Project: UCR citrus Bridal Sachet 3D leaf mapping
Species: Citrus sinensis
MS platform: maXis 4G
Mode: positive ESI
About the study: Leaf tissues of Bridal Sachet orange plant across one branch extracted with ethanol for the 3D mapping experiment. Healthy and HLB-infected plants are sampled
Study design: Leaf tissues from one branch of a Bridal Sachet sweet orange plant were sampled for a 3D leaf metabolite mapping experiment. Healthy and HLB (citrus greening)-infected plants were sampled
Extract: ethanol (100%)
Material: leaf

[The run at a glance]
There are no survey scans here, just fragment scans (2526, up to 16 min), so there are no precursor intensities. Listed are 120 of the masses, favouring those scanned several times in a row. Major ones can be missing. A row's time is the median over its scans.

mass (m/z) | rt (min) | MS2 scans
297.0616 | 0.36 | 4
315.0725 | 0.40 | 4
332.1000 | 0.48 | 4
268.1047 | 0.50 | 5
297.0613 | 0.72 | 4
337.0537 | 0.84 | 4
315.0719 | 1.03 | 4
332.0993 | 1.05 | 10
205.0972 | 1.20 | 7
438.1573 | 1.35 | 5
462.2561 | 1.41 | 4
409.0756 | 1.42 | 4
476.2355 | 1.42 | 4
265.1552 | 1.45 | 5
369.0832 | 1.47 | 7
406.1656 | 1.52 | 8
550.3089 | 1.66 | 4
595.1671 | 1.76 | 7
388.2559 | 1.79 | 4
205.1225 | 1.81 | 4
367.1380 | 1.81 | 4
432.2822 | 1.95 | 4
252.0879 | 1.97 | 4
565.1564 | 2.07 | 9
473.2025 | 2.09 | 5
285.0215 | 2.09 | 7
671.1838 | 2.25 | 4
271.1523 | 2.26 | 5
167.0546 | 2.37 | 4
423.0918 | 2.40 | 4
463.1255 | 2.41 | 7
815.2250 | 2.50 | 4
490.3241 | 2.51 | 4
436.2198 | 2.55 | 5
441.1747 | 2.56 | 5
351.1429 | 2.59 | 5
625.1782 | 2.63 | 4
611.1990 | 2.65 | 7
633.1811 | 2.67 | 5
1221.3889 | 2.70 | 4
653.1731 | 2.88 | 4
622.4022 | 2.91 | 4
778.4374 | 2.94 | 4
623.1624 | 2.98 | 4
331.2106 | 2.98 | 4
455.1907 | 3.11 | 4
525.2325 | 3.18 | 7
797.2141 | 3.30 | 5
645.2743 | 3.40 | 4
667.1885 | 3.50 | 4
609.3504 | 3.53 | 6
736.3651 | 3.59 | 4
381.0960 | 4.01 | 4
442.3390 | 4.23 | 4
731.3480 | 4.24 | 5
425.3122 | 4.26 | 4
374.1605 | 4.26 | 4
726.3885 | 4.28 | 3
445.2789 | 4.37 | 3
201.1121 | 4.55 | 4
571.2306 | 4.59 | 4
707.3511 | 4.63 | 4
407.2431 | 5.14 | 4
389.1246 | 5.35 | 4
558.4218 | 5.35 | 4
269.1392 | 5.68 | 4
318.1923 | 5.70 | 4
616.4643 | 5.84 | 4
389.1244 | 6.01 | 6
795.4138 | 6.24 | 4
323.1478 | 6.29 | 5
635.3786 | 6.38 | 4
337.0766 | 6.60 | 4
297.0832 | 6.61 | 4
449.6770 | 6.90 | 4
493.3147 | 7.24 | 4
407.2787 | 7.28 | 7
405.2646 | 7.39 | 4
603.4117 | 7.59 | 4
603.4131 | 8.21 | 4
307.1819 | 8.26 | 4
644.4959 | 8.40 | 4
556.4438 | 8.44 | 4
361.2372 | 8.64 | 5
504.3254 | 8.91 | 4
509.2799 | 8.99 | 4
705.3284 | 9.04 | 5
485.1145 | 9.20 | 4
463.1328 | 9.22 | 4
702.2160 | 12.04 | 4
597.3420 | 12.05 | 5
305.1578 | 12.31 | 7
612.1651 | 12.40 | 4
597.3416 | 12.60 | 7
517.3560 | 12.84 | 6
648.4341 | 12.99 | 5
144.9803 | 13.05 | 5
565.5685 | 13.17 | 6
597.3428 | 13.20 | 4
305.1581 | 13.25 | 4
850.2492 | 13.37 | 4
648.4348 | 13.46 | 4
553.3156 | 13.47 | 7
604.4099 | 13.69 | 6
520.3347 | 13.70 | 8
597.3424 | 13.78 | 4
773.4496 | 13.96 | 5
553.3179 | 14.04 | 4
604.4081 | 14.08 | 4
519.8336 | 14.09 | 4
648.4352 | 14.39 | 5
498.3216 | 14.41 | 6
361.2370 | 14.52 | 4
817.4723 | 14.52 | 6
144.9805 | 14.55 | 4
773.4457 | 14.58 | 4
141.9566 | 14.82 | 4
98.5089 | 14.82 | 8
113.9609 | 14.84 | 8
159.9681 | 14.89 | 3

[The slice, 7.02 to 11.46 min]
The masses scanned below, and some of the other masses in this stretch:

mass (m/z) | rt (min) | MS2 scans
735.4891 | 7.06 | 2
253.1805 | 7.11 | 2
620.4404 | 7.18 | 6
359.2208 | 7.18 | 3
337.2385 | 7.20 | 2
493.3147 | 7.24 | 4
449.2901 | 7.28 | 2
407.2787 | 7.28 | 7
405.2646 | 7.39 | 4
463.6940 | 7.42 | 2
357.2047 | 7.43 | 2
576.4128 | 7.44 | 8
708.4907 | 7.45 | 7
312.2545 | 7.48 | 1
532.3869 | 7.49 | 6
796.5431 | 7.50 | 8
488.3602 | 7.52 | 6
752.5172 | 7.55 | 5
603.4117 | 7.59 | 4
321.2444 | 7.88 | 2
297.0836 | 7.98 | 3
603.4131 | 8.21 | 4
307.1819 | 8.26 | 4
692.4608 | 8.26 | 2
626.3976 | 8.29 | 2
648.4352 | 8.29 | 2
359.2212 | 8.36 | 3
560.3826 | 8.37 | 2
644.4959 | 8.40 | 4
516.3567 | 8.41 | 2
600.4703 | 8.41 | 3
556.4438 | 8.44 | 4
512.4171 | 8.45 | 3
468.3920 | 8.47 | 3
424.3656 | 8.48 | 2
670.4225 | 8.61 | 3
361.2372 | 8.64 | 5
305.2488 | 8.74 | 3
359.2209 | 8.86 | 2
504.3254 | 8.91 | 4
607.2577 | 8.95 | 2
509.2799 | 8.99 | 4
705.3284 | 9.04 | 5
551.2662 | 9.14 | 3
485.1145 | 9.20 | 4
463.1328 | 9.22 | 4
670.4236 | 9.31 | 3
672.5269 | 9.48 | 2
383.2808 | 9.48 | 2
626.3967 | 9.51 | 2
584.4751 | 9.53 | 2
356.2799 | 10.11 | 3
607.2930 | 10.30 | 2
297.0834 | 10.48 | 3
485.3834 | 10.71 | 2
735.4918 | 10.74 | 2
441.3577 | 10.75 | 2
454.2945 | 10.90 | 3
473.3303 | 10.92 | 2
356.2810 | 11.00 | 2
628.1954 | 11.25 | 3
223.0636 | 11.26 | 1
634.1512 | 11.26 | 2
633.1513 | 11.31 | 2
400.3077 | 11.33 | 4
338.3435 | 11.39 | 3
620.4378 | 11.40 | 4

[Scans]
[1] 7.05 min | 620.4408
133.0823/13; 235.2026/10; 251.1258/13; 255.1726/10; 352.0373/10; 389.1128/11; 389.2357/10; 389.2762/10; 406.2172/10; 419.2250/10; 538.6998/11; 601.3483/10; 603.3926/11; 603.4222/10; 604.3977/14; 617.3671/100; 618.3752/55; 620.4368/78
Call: Tentative composition C32H62NO10+. This scan alone may not settle the call.

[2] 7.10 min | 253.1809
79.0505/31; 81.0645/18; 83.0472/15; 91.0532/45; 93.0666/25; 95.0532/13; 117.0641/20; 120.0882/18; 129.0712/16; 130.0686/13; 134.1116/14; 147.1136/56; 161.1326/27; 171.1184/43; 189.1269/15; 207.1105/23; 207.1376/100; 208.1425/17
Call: Mass differences fit C2H6O to 207.1376. Tentative composition C15H25O3+. Much of the strong signal is not assigned to this ion.

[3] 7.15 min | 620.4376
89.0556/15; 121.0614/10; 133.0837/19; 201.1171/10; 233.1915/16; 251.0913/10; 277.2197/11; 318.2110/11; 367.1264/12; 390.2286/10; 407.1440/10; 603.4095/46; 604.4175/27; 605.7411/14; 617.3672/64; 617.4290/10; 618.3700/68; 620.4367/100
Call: Mass differences fit NH3 to 603.4095. Tentative composition C32H62NO10+. This scan alone may not settle the call.

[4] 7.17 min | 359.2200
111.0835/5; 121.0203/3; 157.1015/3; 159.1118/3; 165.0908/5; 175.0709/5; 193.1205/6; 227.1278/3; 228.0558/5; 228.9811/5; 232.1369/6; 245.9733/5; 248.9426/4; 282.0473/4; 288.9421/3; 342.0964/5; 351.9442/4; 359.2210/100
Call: Tentative composition C20H32NaO4+. This scan alone may not settle the call.

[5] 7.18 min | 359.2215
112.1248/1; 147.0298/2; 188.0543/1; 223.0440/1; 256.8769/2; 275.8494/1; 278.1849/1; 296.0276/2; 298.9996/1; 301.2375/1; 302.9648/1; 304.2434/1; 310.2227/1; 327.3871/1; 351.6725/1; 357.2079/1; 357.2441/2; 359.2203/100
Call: Tentative composition C20H32NaO4+. This scan alone may not settle the call.

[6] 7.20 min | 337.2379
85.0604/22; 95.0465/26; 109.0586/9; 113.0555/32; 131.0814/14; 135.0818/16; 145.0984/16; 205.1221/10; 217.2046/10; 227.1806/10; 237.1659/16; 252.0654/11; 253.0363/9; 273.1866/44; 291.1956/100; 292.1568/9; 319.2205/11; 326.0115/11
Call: Mass differences fit C2H6O to 291.1956. Tentative composition C20H33O4+.

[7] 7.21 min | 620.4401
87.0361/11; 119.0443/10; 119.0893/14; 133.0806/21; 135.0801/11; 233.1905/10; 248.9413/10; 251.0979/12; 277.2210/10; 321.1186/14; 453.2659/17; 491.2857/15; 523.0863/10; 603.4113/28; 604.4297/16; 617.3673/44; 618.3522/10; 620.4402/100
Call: Mass differences fit NH3 to 603.4113. Tentative composition C32H62NO10+. This scan alone may not settle the call.

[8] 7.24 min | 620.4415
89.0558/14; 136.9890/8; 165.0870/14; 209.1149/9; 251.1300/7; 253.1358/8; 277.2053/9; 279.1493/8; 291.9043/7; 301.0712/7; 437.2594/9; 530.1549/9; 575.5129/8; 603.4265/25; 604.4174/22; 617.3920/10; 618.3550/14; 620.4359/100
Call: Tentative composition C32H62NO10+. This scan alone may not settle the call.

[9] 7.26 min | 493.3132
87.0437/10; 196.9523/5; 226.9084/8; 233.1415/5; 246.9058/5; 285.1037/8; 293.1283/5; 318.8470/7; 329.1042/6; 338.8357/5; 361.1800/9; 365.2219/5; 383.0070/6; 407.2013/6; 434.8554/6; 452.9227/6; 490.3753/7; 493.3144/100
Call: Composition C26H46NaO7+; not identified further. Another ion of the same compound would help confirm this.

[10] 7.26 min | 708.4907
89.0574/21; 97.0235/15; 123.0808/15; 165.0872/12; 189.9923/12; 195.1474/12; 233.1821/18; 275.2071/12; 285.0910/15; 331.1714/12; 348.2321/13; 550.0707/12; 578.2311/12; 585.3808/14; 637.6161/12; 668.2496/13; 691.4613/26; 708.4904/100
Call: Mass differences fit NH3 to 691.4613. Tentative composition C36H70NO12+. This scan alone may not settle the call.

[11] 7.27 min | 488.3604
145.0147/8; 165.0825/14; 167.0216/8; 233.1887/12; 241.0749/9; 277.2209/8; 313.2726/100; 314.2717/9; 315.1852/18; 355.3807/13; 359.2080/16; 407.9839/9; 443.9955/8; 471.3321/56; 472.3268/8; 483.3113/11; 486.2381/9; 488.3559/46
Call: Mass differences fit NH3 to 471.3321. [M+NH4]+ of C26H46O7, probably CC(C)(C)CC(C)(C)c1ccc(OCCOCCOCCOCCOCCOCCO)cc1. Estimated probability 0.70. Class: Benzene and substituted derivatives. This scan alone may not settle the call.
Candidates for C26H46O7 [M+NH4]+, with the chance of each: CC(C)(C)CC(C)(C)c1ccc(OCCOCCOCCOCCOCCOCCO)cc1 (70%); not listed (30%)

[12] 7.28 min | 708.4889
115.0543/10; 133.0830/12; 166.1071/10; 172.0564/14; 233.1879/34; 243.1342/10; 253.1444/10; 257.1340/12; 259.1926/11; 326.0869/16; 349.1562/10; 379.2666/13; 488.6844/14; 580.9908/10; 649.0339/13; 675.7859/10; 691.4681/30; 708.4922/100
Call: Tentative composition C36H70NO12+. This scan alone may not settle the call.

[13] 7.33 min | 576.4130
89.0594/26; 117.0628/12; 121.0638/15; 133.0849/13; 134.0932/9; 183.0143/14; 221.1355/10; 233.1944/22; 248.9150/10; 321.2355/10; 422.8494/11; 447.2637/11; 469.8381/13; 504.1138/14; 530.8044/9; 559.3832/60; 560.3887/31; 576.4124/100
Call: Mass differences fit NH3 to 559.3832. Composition C30H58NO9+; not identified further. This scan alone may not settle the call.

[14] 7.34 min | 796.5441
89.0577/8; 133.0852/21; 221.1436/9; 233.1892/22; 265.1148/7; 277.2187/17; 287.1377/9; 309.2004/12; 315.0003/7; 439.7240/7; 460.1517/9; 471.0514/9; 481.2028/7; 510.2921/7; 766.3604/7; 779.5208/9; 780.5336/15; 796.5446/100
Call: Mass differences fit NH3 to 779.5208. Composition C40H78NO14+; not identified further. This scan alone may not settle the call.

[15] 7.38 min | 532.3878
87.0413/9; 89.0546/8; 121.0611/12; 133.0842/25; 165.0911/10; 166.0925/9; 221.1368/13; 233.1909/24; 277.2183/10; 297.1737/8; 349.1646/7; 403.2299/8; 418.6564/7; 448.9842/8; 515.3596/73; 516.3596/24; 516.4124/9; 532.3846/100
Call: Mass differences fit NH3 to 515.3596. [M+NH4]+ of C28H50O8; best candidate, uncertain: CC(C)(C)CC(C)(C)c1ccc(OCCOCCOCCOCCOCCOCCOCCO)cc1. Estimated probability 0.61. Class: Benzene and substituted derivatives. This scan alone may not settle the call.
Candidates for C28H50O8 [M+NH4]+, with the chance of each: CC(C)(C)CC(C)(C)c1ccc(OCCOCCOCCOCCOCCOCCOCCO)cc1 (61%); CCCCCCCCc1ccc(OCCOCCOCCOCCOCCOCCOCCO)cc1 (3%); not listed (36%)

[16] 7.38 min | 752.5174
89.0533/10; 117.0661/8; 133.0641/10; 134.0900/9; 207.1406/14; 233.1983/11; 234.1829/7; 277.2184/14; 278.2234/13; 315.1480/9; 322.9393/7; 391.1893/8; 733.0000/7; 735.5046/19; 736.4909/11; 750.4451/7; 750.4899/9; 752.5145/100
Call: Tentative composition C38H74NO13+. This scan alone may not settle the call.

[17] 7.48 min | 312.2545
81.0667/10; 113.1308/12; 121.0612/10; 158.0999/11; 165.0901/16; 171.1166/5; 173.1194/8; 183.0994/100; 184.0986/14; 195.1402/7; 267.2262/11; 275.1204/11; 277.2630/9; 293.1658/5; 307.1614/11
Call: Composition C18H34NO3+; not identified further. This scan alone may not settle the call. Estimated probability 0.94.

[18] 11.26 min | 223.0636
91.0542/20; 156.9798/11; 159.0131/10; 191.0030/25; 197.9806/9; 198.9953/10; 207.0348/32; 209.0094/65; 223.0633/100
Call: Reads as iron adduct ion (FeC7H19O4+). Estimated probability 0.79.

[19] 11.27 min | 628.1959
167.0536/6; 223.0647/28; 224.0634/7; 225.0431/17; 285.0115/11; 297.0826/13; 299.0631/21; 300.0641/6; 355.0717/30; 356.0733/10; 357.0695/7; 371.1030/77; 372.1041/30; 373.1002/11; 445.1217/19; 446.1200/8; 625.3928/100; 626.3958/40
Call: Reads as siloxane background ion. This scan alone may not settle the call. Estimated probability 0.93.

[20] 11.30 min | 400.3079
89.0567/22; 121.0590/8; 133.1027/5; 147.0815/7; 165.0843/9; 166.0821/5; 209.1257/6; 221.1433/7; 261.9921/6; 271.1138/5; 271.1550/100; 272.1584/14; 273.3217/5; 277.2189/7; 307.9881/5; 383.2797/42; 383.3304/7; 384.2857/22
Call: Mass differences fit NH3 to 383.2797. [M+NH4]+ of C22H38O5; best candidate, uncertain: Triton X-45(n=4), CC(C)(C)CC(C)(C)c1ccc(OCCOCCOCCOCCO)cc1. Estimated probability 0.52. Class: Benzene and substituted derivatives. This scan alone may not settle the call.
Candidates for C22H38O5 [M+NH4]+, with the chance of each: Triton X-45(n=4), CC(C)(C)CC(C)(C)c1ccc(OCCOCCOCCOCCO)cc1 (52%); not listed (48%)

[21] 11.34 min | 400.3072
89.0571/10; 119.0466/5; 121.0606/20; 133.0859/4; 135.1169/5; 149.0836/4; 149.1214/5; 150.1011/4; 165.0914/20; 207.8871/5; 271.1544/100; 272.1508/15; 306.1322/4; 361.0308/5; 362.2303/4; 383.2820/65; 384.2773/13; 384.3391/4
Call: Mass differences fit NH3 to 383.2820. Tentative composition C22H42NO5+. This scan alone may not settle the call. Estimated probability 0.84.
Candidates for C22H38O5 [M+NH4]+, with the chance of each: Unoprostone, CCCCCCCC(=O)CCC1C(O)CC(O)C1CC=CCCCC(=O)O (19%); not listed (81%)

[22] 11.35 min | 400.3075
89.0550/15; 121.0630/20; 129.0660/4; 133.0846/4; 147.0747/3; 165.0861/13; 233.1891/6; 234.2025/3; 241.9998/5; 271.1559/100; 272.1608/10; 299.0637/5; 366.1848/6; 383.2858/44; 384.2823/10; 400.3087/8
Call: Composition C22H42NO5+; not identified further. This scan alone may not settle the call.

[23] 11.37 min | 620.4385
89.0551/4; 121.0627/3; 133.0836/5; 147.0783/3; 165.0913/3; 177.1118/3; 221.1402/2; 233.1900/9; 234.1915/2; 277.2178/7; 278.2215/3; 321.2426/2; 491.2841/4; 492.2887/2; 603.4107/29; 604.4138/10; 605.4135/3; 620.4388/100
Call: Mass differences fit NH3 to 603.4107. [M+NH4]+ of C32H58O10; best candidate, uncertain: Igepal CA, CC(C)(C)CC(C)(C)c1ccc(OCCOCCOCCOCCOCCOCCOCCOCCOCCO)cc1. Estimated probability 0.59. Class: Benzene and substituted derivatives.
Candidates for C32H58O10 [M+NH4]+, with the chance of each: Igepal CA, CC(C)(C)CC(C)(C)c1ccc(OCCOCCOCCOCCOCCOCCOCCOCCOCCO)cc1 (59%); CCCCCCCCc1ccc(OCCOCCOCCOCCOCCOCCOCCOCCOCCO)cc1 (13%); not listed (28%)

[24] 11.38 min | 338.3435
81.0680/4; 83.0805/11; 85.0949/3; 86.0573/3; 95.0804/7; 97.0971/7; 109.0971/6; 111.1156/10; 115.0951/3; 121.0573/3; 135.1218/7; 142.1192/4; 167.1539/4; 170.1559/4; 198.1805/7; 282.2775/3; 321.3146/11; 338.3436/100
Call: Mass differences fit NH3 to 321.3146. A weak lead: FA 22:1 amide, C22H43NO, [M+H]+.

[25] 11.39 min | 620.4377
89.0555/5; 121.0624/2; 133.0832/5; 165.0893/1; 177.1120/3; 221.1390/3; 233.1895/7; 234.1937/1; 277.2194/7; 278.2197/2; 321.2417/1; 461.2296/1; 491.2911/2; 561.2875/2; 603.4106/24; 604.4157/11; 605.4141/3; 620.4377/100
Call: Mass differences fit NH3 to 603.4106. [M+NH4]+ of C32H58O10; best candidate, uncertain: Igepal CA, CC(C)(C)CC(C)(C)c1ccc(OCCOCCOCCOCCOCCOCCOCCOCCOCCO)cc1. Estimated probability 0.58. Class: Benzene and substituted derivatives.
Candidates for C32H58O10 [M+NH4]+, with the chance of each: Igepal CA, CC(C)(C)CC(C)(C)c1ccc(OCCOCCOCCOCCOCCOCCOCCOCCOCCO)cc1 (58%); CCCCCCCCc1ccc(OCCOCCOCCOCCOCCOCCOCCOCCOCCO)cc1 (13%); not listed (29%)

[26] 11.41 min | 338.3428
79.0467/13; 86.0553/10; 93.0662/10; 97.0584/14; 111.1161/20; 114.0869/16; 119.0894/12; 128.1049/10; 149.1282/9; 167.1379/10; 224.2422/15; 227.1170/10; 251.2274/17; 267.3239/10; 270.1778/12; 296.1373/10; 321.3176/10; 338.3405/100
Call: Mass differences fit NH3 to 321.3176. Composition C22H44NO+; not identified further. This scan alone may not settle the call.

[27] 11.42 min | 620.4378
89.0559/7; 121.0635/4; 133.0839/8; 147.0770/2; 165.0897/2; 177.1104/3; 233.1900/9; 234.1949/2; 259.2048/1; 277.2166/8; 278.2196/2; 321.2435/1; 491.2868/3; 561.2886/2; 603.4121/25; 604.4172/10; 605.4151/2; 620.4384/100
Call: Mass differences fit NH3 to 603.4121. [M+NH4]+ of C32H58O10; best candidate, uncertain: Igepal CA, CC(C)(C)CC(C)(C)c1ccc(OCCOCCOCCOCCOCCOCCOCCOCCOCCO)cc1. Estimated probability 0.59. Class: Benzene and substituted derivatives.
Candidates for C32H58O10 [M+NH4]+, with the chance of each: Igepal CA, CC(C)(C)CC(C)(C)c1ccc(OCCOCCOCCOCCOCCOCCOCCOCCOCCO)cc1 (59%); CCCCCCCCc1ccc(OCCOCCOCCOCCOCCOCCOCCOCCOCCO)cc1 (13%); not listed (28%)

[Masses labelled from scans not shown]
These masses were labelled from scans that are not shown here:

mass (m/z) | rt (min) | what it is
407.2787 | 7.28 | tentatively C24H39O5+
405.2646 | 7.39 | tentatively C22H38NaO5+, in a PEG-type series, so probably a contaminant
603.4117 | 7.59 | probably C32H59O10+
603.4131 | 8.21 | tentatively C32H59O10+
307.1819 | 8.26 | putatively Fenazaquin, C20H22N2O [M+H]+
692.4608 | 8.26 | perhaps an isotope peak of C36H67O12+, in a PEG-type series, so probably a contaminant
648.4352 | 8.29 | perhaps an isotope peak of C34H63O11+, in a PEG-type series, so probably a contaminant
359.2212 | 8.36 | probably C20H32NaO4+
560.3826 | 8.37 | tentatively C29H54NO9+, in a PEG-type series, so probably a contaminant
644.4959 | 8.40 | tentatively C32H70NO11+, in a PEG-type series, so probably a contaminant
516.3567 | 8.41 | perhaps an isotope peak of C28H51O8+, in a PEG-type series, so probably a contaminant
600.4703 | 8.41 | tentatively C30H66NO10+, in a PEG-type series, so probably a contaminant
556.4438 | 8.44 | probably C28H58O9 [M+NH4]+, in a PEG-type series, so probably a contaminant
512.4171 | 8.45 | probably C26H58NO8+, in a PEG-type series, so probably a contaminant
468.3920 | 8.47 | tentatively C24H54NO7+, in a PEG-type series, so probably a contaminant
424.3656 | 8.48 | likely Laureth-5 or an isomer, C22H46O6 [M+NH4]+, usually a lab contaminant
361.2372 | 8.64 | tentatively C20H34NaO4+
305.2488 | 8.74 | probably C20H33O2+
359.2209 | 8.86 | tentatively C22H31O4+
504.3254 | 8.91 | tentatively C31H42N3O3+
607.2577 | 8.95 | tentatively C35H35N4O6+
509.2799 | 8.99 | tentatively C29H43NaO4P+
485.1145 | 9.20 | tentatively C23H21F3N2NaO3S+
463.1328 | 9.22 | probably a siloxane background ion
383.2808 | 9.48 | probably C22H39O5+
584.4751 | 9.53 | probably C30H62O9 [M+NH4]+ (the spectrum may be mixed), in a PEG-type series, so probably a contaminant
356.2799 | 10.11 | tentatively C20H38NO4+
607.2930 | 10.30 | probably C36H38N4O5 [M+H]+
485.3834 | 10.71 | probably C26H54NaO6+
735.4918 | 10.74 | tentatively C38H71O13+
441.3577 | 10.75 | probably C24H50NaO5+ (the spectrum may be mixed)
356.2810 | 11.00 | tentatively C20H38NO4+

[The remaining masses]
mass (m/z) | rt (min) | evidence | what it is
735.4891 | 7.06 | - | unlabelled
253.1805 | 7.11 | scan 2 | tentatively C15H25O3+ (the spectrum may be mixed)
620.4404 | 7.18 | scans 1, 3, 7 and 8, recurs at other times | tentatively C32H62NO10+ (perhaps background, or a peak's tail)
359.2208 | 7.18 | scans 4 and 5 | tentatively C20H32NaO4+
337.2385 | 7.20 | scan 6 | tentatively C20H33O4+
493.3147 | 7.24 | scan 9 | probably C26H46NaO7+, in a PEG-type series, so probably a contaminant
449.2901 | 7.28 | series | likely an ethoxylated polymer, in a series 44.026 Da apart in neutral mass
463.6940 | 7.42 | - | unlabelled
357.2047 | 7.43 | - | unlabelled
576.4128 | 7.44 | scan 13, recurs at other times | probably C30H58NO9+ (perhaps background, or a peak's tail)
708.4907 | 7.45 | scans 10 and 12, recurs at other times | tentatively C36H70NO12+ (perhaps background, or a peak's tail)
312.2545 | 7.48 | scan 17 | probably C18H34NO3+
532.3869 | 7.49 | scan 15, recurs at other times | tentatively CC(C)(C)CC(C)(C)c1ccc(OCCOCCOCCOCCOCCOCCOCCO)cc1, C28H50O8 [M+NH4]+, usually a lab contaminant (perhaps background, or a peak's tail)
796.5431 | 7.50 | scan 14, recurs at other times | probably C40H78NO14+ (perhaps background, or a peak's tail)
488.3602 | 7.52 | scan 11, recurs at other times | likely CC(C)(C)CC(C)(C)c1ccc(OCCOCCOCCOCCOCCOCCO)cc1, C26H46O7 [M+NH4]+, usually a lab contaminant (perhaps background, or a peak's tail)
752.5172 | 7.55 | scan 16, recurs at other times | tentatively C38H74NO13+ (perhaps background, or a peak's tail)
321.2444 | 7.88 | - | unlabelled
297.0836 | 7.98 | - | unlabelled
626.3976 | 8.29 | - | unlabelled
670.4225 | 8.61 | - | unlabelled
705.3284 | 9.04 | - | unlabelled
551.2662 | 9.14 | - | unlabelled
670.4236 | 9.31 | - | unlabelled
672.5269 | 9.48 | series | likely an ethoxylated polymer, in a series 44.026 Da apart in neutral mass
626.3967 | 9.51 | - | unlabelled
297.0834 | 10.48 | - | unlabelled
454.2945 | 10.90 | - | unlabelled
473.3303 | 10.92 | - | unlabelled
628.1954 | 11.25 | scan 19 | probably a siloxane background ion
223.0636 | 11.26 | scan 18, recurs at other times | probably an iron adduct ion (perhaps background, or a peak's tail)
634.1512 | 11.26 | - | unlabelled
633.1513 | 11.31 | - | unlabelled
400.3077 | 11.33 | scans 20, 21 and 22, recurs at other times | tentatively Triton X-45(n=4), C22H38O5 [M+NH4]+, usually a lab contaminant (perhaps background, or a peak's tail)
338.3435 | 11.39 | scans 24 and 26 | tentatively FA 22:1 amide, C22H43NO [M+H]+, usually a lab contaminant
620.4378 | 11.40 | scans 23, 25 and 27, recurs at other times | tentatively Igepal CA, C32H58O10 [M+NH4]+, usually a lab contaminant (perhaps background, or a peak's tail)